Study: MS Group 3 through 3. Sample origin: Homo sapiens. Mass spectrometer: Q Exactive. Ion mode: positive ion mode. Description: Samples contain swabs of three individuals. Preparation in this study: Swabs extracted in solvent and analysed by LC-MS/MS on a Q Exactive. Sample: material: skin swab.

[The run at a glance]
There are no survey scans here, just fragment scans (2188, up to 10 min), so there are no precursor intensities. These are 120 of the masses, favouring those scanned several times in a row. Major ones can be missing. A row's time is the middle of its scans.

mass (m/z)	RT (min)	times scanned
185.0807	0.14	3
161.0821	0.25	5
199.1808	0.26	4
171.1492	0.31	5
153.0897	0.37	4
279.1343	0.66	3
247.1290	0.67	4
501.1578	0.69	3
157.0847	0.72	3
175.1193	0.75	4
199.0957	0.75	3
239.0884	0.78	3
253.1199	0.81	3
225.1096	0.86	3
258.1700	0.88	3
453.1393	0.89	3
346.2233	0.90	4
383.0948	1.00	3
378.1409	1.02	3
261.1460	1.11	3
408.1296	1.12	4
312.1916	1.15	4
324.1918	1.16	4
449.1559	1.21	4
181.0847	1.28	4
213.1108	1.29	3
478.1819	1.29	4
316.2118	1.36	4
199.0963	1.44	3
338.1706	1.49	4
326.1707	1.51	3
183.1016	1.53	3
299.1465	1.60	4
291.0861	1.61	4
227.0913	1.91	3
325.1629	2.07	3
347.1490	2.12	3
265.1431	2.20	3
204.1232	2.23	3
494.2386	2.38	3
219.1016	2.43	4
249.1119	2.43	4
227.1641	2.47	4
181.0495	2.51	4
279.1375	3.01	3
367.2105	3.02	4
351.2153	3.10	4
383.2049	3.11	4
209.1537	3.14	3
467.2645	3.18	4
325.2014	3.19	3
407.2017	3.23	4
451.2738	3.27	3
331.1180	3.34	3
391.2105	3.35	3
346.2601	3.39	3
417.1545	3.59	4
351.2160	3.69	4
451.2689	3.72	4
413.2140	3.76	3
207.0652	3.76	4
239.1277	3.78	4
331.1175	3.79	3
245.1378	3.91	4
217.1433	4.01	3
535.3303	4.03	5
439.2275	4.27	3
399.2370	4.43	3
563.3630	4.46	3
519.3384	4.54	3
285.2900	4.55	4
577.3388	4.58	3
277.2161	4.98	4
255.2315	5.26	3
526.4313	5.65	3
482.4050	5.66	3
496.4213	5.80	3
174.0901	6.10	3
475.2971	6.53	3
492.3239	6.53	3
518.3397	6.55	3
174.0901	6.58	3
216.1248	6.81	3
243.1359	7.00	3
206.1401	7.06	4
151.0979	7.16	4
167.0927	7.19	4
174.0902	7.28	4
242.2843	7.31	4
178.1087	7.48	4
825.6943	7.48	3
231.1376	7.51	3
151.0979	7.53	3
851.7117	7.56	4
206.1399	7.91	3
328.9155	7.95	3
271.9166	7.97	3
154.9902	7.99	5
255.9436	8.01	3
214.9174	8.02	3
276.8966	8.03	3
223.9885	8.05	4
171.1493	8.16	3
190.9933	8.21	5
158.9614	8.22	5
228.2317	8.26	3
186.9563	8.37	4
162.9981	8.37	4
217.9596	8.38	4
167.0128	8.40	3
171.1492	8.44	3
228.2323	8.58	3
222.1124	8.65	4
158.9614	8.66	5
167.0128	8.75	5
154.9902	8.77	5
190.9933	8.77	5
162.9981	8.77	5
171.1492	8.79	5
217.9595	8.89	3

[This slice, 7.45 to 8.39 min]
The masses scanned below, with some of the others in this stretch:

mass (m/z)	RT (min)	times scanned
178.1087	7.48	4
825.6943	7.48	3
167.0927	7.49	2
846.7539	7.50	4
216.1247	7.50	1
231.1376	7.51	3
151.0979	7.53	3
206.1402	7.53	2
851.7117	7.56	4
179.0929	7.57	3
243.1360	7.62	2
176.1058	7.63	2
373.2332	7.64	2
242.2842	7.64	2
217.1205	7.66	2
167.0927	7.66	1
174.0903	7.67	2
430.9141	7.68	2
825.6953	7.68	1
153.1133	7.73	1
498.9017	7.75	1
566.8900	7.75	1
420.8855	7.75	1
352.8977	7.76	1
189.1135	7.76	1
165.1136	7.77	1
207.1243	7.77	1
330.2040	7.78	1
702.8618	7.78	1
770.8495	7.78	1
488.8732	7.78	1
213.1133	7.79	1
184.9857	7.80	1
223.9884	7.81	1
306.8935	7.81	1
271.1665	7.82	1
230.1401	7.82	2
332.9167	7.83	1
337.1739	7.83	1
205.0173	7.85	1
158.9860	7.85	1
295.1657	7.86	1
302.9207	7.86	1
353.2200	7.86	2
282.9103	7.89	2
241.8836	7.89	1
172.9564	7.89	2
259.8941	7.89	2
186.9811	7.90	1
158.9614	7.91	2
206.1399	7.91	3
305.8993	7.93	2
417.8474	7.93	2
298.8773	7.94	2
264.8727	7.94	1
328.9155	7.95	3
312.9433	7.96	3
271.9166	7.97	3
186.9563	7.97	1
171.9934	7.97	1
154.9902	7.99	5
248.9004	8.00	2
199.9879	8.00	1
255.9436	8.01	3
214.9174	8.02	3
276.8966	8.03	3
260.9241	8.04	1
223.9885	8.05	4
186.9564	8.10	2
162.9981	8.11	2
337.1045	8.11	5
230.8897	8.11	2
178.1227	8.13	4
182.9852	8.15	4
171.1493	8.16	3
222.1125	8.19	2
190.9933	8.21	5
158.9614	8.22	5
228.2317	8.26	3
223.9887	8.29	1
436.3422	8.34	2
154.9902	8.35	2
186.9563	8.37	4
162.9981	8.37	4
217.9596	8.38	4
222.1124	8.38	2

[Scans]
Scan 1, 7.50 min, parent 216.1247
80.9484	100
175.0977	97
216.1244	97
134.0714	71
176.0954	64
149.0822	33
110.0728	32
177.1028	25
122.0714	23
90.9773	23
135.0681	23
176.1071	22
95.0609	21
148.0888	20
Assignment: Best ion formula, uncertain: C11H14N5+. This spectrum alone may not be enough to confirm it. Much of the strong signal is not assigned to this ion.

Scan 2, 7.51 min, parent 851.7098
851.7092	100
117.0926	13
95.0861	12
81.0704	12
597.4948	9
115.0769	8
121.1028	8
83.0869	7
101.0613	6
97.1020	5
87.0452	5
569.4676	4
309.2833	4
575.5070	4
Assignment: Composition C53H96NaO6+; not identified further. This ion alone may not settle the call.

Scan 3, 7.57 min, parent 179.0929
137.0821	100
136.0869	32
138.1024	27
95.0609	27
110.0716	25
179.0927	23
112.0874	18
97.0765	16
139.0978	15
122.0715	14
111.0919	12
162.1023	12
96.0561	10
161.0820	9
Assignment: Ion C8H11N4O+, likely [M+H]+ of C8H10N4O; structure open. Confidence 0.83.
Peak formulas, by exact mass:
  179.0927: precursor
  161.0820: C8H9N4+ (loss of H2O)
  137.0821: C6H9N4+ (loss of C2H2O)
  136.0869: C7H10N3+ (loss of HNCO)
  122.0715: C6H8N3+ (loss of C2H3NO)
  112.0874: C5H10N3+ (loss of C3HNO)
  111.0919: C6H11N2+ (loss of C2N2O)
  110.0716: C5H8N3+ (loss of C3H3NO)
  97.0765: C5H9N2+ (loss of C3H2N2O)
  96.0561: C4H6N3+ (loss of C4H5NO)
  95.0609: C5H7N2+ (loss of C3H4N2O)

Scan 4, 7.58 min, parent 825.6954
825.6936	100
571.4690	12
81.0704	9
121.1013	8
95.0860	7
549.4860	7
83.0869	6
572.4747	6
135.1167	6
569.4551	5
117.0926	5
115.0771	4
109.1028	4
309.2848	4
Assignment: Composition C51H94NaO6+; not identified further. This ion alone may not settle the call.

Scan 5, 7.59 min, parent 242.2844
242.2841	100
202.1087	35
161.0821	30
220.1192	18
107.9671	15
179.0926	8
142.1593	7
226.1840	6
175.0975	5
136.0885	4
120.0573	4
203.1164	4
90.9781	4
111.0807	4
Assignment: Best ion formula, uncertain: C16H36N+.

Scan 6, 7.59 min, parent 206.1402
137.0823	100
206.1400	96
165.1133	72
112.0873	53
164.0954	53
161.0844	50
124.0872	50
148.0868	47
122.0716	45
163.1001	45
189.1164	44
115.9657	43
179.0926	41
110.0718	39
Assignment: Best ion formula, uncertain: C10H16N5+. Confidence 0.68.
Peak formulas, by exact mass:
  206.1400: precursor
  165.1133: C8H13N4+ (loss of C2H3N)
  148.0868: C8H10N3+ (loss of C2H6N2)
  137.0823: C6H9N4+ (loss of C4H7N)
  124.0872: C6H10N3+ (loss of C4H6N2)
  122.0716: C6H8N3+ (loss of C4H8N2)
  112.0873: C5H10N3+ (loss of C5H6N2)
  110.0718: C5H8N3+ (loss of C5H8N2)

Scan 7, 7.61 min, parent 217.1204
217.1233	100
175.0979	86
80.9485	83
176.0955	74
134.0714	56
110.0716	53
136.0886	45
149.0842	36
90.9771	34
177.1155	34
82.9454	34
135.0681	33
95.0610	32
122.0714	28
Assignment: Small ions: 134.0714 C7H8N3+, 122.0714 C6H8N3+, 95.0610 C5H7N2+.

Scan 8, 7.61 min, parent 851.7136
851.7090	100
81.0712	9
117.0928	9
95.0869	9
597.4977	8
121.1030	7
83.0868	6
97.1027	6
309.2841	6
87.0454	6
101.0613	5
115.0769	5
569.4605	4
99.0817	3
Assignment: Best ion formula, uncertain: C53H96NaO6+. This ion alone may not settle the call.

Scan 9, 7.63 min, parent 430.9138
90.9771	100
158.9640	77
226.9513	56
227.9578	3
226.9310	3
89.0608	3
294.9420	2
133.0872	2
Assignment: Likely salt cluster ion. Confidence 0.84.

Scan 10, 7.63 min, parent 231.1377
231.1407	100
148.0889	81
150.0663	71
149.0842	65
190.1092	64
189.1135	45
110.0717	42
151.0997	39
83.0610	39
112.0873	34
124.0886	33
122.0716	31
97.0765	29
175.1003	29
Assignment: Small ions: 97.0765 C5H9N2+, 83.0610 C4H7N2+.

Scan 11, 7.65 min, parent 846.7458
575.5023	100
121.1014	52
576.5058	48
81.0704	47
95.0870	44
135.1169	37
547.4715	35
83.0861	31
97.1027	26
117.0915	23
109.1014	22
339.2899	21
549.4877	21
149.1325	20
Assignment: Small ions: 149.1325 C11H17+, 135.1169 C10H15+, 117.0915 C6H13O2+, 109.1014 C8H13+, 83.0861 C6H11+, 81.0704 C6H9+.

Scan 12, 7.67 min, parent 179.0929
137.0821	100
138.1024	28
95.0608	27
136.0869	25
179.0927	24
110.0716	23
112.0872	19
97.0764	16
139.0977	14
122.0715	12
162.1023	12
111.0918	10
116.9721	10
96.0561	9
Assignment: Ion C8H11N4O+, likely [M+H]+ of C8H10N4O; structure open. Confidence 0.83.
Peak formulas, by exact mass:
  179.0927: precursor
  137.0821: C6H9N4+ (loss of C2H2O)
  136.0869: C7H10N3+ (loss of HNCO)
  122.0715: C6H8N3+ (loss of C2H3NO)
  112.0872: C5H10N3+ (loss of C3HNO)
  111.0918: C6H11N2+ (loss of C2N2O)
  110.0716: C5H8N3+ (loss of C3H3NO)
  97.0764: C5H9N2+ (loss of C3H2N2O)
  96.0561: C4H6N3+ (loss of C4H5NO)
  95.0608: C5H7N2+ (loss of C3H4N2O)

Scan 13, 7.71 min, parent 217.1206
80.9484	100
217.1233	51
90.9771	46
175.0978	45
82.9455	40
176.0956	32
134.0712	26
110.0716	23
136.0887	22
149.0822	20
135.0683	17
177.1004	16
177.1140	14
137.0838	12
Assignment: Small ions: 149.0822 C7H9N4+, 134.0712 C7H8N3+.

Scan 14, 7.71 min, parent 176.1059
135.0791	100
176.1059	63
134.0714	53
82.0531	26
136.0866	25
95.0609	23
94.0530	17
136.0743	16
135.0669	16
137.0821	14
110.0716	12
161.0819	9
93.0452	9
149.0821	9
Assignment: Small ions: 149.0821 C7H9N4+, 137.0821 C6H9N4+, 136.0866 C7H10N3+, 134.0714 C7H8N3+.

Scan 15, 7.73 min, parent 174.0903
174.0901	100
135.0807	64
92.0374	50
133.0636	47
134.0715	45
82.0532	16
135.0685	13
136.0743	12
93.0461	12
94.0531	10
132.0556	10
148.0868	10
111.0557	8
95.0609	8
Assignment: Small ions: 134.0715 C7H8N3+, 132.0556 C7H6N3+.

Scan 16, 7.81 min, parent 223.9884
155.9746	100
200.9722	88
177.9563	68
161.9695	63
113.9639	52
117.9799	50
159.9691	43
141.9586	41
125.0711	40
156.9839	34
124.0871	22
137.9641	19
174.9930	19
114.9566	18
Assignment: Likely inorganic or metal-containing ion. Confidence 0.80.

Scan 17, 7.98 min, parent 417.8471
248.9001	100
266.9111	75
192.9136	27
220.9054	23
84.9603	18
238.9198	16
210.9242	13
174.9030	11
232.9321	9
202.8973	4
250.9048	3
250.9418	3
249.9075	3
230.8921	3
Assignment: Likely inorganic or metal-containing ion. Confidence 0.80.

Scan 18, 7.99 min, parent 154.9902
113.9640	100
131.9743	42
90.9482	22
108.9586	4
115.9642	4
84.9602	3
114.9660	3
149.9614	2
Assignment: Likely inorganic or metal-containing ion. Confidence 0.80.

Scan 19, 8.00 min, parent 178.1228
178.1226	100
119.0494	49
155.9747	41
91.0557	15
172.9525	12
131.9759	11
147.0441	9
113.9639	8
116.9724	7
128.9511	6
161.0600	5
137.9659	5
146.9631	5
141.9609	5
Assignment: Best ion formula, uncertain: C11H16NO+.

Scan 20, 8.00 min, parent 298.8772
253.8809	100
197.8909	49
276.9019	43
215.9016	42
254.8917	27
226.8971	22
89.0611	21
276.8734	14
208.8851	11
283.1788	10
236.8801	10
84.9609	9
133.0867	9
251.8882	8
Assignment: Likely inorganic or metal-containing ion. Confidence 0.80.

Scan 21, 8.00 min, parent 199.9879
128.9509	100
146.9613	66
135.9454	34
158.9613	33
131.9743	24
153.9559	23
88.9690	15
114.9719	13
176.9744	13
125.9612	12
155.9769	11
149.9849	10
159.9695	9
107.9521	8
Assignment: Likely inorganic or metal-containing ion. Confidence 0.80.

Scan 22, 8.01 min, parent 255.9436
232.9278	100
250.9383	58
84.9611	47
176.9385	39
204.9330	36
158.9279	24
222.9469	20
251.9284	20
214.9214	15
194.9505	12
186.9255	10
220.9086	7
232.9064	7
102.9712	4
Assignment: Likely inorganic or metal-containing ion. Confidence 0.80.

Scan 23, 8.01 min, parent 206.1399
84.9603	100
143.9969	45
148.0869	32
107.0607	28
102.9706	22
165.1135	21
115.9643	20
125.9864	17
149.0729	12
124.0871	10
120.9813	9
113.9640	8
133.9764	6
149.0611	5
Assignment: Best ion formula, uncertain: C10H16N5+. This spectrum alone may not be enough to confirm it. Much of the strong signal is not assigned to this ion.

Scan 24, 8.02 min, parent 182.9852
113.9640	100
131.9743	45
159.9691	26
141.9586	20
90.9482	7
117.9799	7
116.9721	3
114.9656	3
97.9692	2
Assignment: Likely inorganic or metal-containing ion. Confidence 0.80.

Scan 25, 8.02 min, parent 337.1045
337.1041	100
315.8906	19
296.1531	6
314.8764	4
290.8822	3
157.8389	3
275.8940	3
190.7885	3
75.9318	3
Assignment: Composition C18H18NaO5+; not identified further. This ion alone may not settle the call.

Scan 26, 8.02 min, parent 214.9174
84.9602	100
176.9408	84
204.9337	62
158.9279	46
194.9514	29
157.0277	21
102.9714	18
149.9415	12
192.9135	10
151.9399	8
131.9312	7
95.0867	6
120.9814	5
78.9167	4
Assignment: Likely inorganic or metal-containing ion. Confidence 0.80.

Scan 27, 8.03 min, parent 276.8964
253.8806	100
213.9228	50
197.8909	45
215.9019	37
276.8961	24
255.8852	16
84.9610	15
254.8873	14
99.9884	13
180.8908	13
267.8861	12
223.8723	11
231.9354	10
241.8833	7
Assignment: Likely inorganic or metal-containing ion. Confidence 0.80.

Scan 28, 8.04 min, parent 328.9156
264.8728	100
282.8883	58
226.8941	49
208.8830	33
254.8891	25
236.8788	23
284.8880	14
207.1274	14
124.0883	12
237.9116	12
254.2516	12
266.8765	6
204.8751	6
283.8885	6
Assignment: Likely inorganic or metal-containing ion. Confidence 0.80.

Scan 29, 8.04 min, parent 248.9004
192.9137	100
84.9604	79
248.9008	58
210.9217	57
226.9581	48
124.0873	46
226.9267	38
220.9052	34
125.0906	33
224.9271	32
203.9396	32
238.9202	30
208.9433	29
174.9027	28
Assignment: Likely inorganic or metal-containing ion. Confidence 0.80.

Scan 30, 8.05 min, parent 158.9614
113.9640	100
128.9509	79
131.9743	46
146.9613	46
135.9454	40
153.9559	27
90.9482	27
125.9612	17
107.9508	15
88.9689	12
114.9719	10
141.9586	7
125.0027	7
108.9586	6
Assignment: Likely salt cluster ion. Confidence 0.80.

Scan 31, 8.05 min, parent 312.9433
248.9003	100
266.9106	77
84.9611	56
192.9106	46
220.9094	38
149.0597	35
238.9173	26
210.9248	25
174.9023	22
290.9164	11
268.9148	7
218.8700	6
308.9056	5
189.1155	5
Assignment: Likely inorganic or metal-containing ion. Confidence 0.80.

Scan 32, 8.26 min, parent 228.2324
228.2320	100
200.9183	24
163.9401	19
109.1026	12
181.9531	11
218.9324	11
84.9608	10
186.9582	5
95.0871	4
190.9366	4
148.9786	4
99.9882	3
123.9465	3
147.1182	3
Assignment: Likely inorganic or metal-containing ion. This scan alone may not settle the call. Confidence 0.78.

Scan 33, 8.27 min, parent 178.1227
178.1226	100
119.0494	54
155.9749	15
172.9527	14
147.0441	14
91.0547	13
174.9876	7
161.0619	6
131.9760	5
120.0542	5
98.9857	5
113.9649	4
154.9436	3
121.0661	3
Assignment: Best ion formula, uncertain: C11H16NO+. Confidence 0.87.
Peak formulas, by exact mass:
  178.1226: precursor
  119.0494: C8H7O+ (loss of C3H9N)
  91.0547: C7H7+ (loss of C4H9NO)

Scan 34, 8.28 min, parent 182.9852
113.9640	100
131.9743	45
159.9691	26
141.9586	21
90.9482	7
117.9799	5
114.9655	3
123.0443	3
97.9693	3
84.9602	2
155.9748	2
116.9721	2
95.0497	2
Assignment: Likely inorganic or metal-containing ion. Confidence 0.80.

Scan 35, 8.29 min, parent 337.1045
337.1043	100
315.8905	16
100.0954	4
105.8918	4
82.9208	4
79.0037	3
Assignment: Composition C18H18NaO5+; not identified further. This ion alone may not settle the call.

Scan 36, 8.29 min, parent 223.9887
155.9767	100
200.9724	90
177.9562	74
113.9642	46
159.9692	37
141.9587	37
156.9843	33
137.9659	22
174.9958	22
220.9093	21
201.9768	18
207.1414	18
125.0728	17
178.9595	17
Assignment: Likely inorganic or metal-containing ion. Confidence 0.80.

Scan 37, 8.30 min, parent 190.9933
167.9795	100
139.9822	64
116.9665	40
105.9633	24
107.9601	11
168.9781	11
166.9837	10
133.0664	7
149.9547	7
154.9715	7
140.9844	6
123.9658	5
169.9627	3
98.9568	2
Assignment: Likely inorganic or metal-containing ion. Confidence 0.80.

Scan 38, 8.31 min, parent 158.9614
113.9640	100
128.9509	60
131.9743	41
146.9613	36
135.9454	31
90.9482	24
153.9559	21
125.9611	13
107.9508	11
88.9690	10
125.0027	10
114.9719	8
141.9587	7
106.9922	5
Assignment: Likely salt cluster ion. Confidence 0.80.

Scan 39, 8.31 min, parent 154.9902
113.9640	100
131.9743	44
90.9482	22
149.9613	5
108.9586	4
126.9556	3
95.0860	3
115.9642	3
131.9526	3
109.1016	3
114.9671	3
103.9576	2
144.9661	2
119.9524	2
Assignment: Likely inorganic or metal-containing ion. Confidence 0.80.

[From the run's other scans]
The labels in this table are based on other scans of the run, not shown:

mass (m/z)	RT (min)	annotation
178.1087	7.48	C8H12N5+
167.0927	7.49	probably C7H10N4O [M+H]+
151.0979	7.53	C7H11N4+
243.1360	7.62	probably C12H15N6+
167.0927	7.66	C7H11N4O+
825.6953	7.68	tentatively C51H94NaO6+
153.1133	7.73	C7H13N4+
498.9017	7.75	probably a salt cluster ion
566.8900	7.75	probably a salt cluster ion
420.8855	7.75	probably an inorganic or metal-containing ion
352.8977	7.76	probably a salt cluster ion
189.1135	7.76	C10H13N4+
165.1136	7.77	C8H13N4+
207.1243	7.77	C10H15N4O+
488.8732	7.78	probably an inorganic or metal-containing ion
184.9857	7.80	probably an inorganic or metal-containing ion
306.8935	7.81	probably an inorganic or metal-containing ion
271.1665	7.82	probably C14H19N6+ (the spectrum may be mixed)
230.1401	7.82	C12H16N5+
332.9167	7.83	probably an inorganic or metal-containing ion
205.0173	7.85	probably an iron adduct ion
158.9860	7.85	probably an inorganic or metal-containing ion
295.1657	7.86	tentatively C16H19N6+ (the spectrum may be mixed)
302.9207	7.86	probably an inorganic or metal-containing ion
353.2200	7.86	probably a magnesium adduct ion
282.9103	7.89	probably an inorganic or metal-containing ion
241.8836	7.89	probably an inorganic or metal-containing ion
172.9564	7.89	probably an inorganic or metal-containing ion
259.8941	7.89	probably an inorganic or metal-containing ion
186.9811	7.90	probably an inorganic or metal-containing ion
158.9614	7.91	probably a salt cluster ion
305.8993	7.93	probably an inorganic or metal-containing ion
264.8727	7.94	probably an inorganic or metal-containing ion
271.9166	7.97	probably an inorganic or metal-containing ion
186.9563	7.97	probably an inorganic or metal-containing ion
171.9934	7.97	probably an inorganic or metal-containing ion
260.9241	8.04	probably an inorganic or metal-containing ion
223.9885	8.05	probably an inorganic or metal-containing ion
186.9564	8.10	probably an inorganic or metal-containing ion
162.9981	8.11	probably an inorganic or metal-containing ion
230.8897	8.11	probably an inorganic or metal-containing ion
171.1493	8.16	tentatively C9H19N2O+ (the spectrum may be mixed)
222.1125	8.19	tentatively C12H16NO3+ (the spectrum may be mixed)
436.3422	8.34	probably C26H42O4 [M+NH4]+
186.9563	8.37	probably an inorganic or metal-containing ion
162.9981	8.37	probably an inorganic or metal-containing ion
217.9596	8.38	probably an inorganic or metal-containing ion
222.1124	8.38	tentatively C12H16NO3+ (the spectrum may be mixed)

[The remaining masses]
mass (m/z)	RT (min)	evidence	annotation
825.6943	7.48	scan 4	probably C51H94NaO6+
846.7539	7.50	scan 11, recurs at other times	unassigned (perhaps background, or a peak's tail)
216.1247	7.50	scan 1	tentatively C11H14N5+ (the spectrum may be mixed)
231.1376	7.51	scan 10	unassigned
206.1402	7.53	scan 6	tentatively C10H16N5+
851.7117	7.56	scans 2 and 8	probably C53H96NaO6+
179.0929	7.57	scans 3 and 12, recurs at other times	probably C8H10N4O [M+H]+ (perhaps background, or a peak's tail)
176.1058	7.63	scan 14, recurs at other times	unassigned (perhaps background, or a peak's tail)
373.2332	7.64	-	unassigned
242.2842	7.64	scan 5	tentatively C16H36N+
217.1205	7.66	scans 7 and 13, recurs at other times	unassigned (perhaps background, or a peak's tail)
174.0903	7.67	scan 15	unassigned
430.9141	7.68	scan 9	probably a salt cluster ion
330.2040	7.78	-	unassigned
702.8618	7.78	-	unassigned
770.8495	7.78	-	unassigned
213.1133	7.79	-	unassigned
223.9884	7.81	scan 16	probably an inorganic or metal-containing ion
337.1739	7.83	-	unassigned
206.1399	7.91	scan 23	tentatively C10H16N5+ (the spectrum may be mixed)
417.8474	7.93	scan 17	probably an inorganic or metal-containing ion
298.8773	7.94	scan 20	probably an inorganic or metal-containing ion
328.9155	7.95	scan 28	probably an inorganic or metal-containing ion
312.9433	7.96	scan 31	probably an inorganic or metal-containing ion
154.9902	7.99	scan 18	probably an inorganic or metal-containing ion
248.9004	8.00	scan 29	probably an inorganic or metal-containing ion
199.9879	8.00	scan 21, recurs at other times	probably an inorganic or metal-containing ion (perhaps background, or a peak's tail)
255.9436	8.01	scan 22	probably an inorganic or metal-containing ion
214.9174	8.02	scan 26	probably an inorganic or metal-containing ion
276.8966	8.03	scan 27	probably an inorganic or metal-containing ion
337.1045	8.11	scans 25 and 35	probably C18H18NaO5+
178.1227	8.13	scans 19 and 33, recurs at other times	tentatively C11H16NO+ (perhaps background, or a peak's tail)
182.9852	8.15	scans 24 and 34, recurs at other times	probably an inorganic or metal-containing ion (perhaps background, or a peak's tail)
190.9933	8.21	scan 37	probably an inorganic or metal-containing ion
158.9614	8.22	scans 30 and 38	probably a salt cluster ion
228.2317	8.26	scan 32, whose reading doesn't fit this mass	unassigned
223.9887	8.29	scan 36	probably an inorganic or metal-containing ion
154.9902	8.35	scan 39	probably an inorganic or metal-containing ion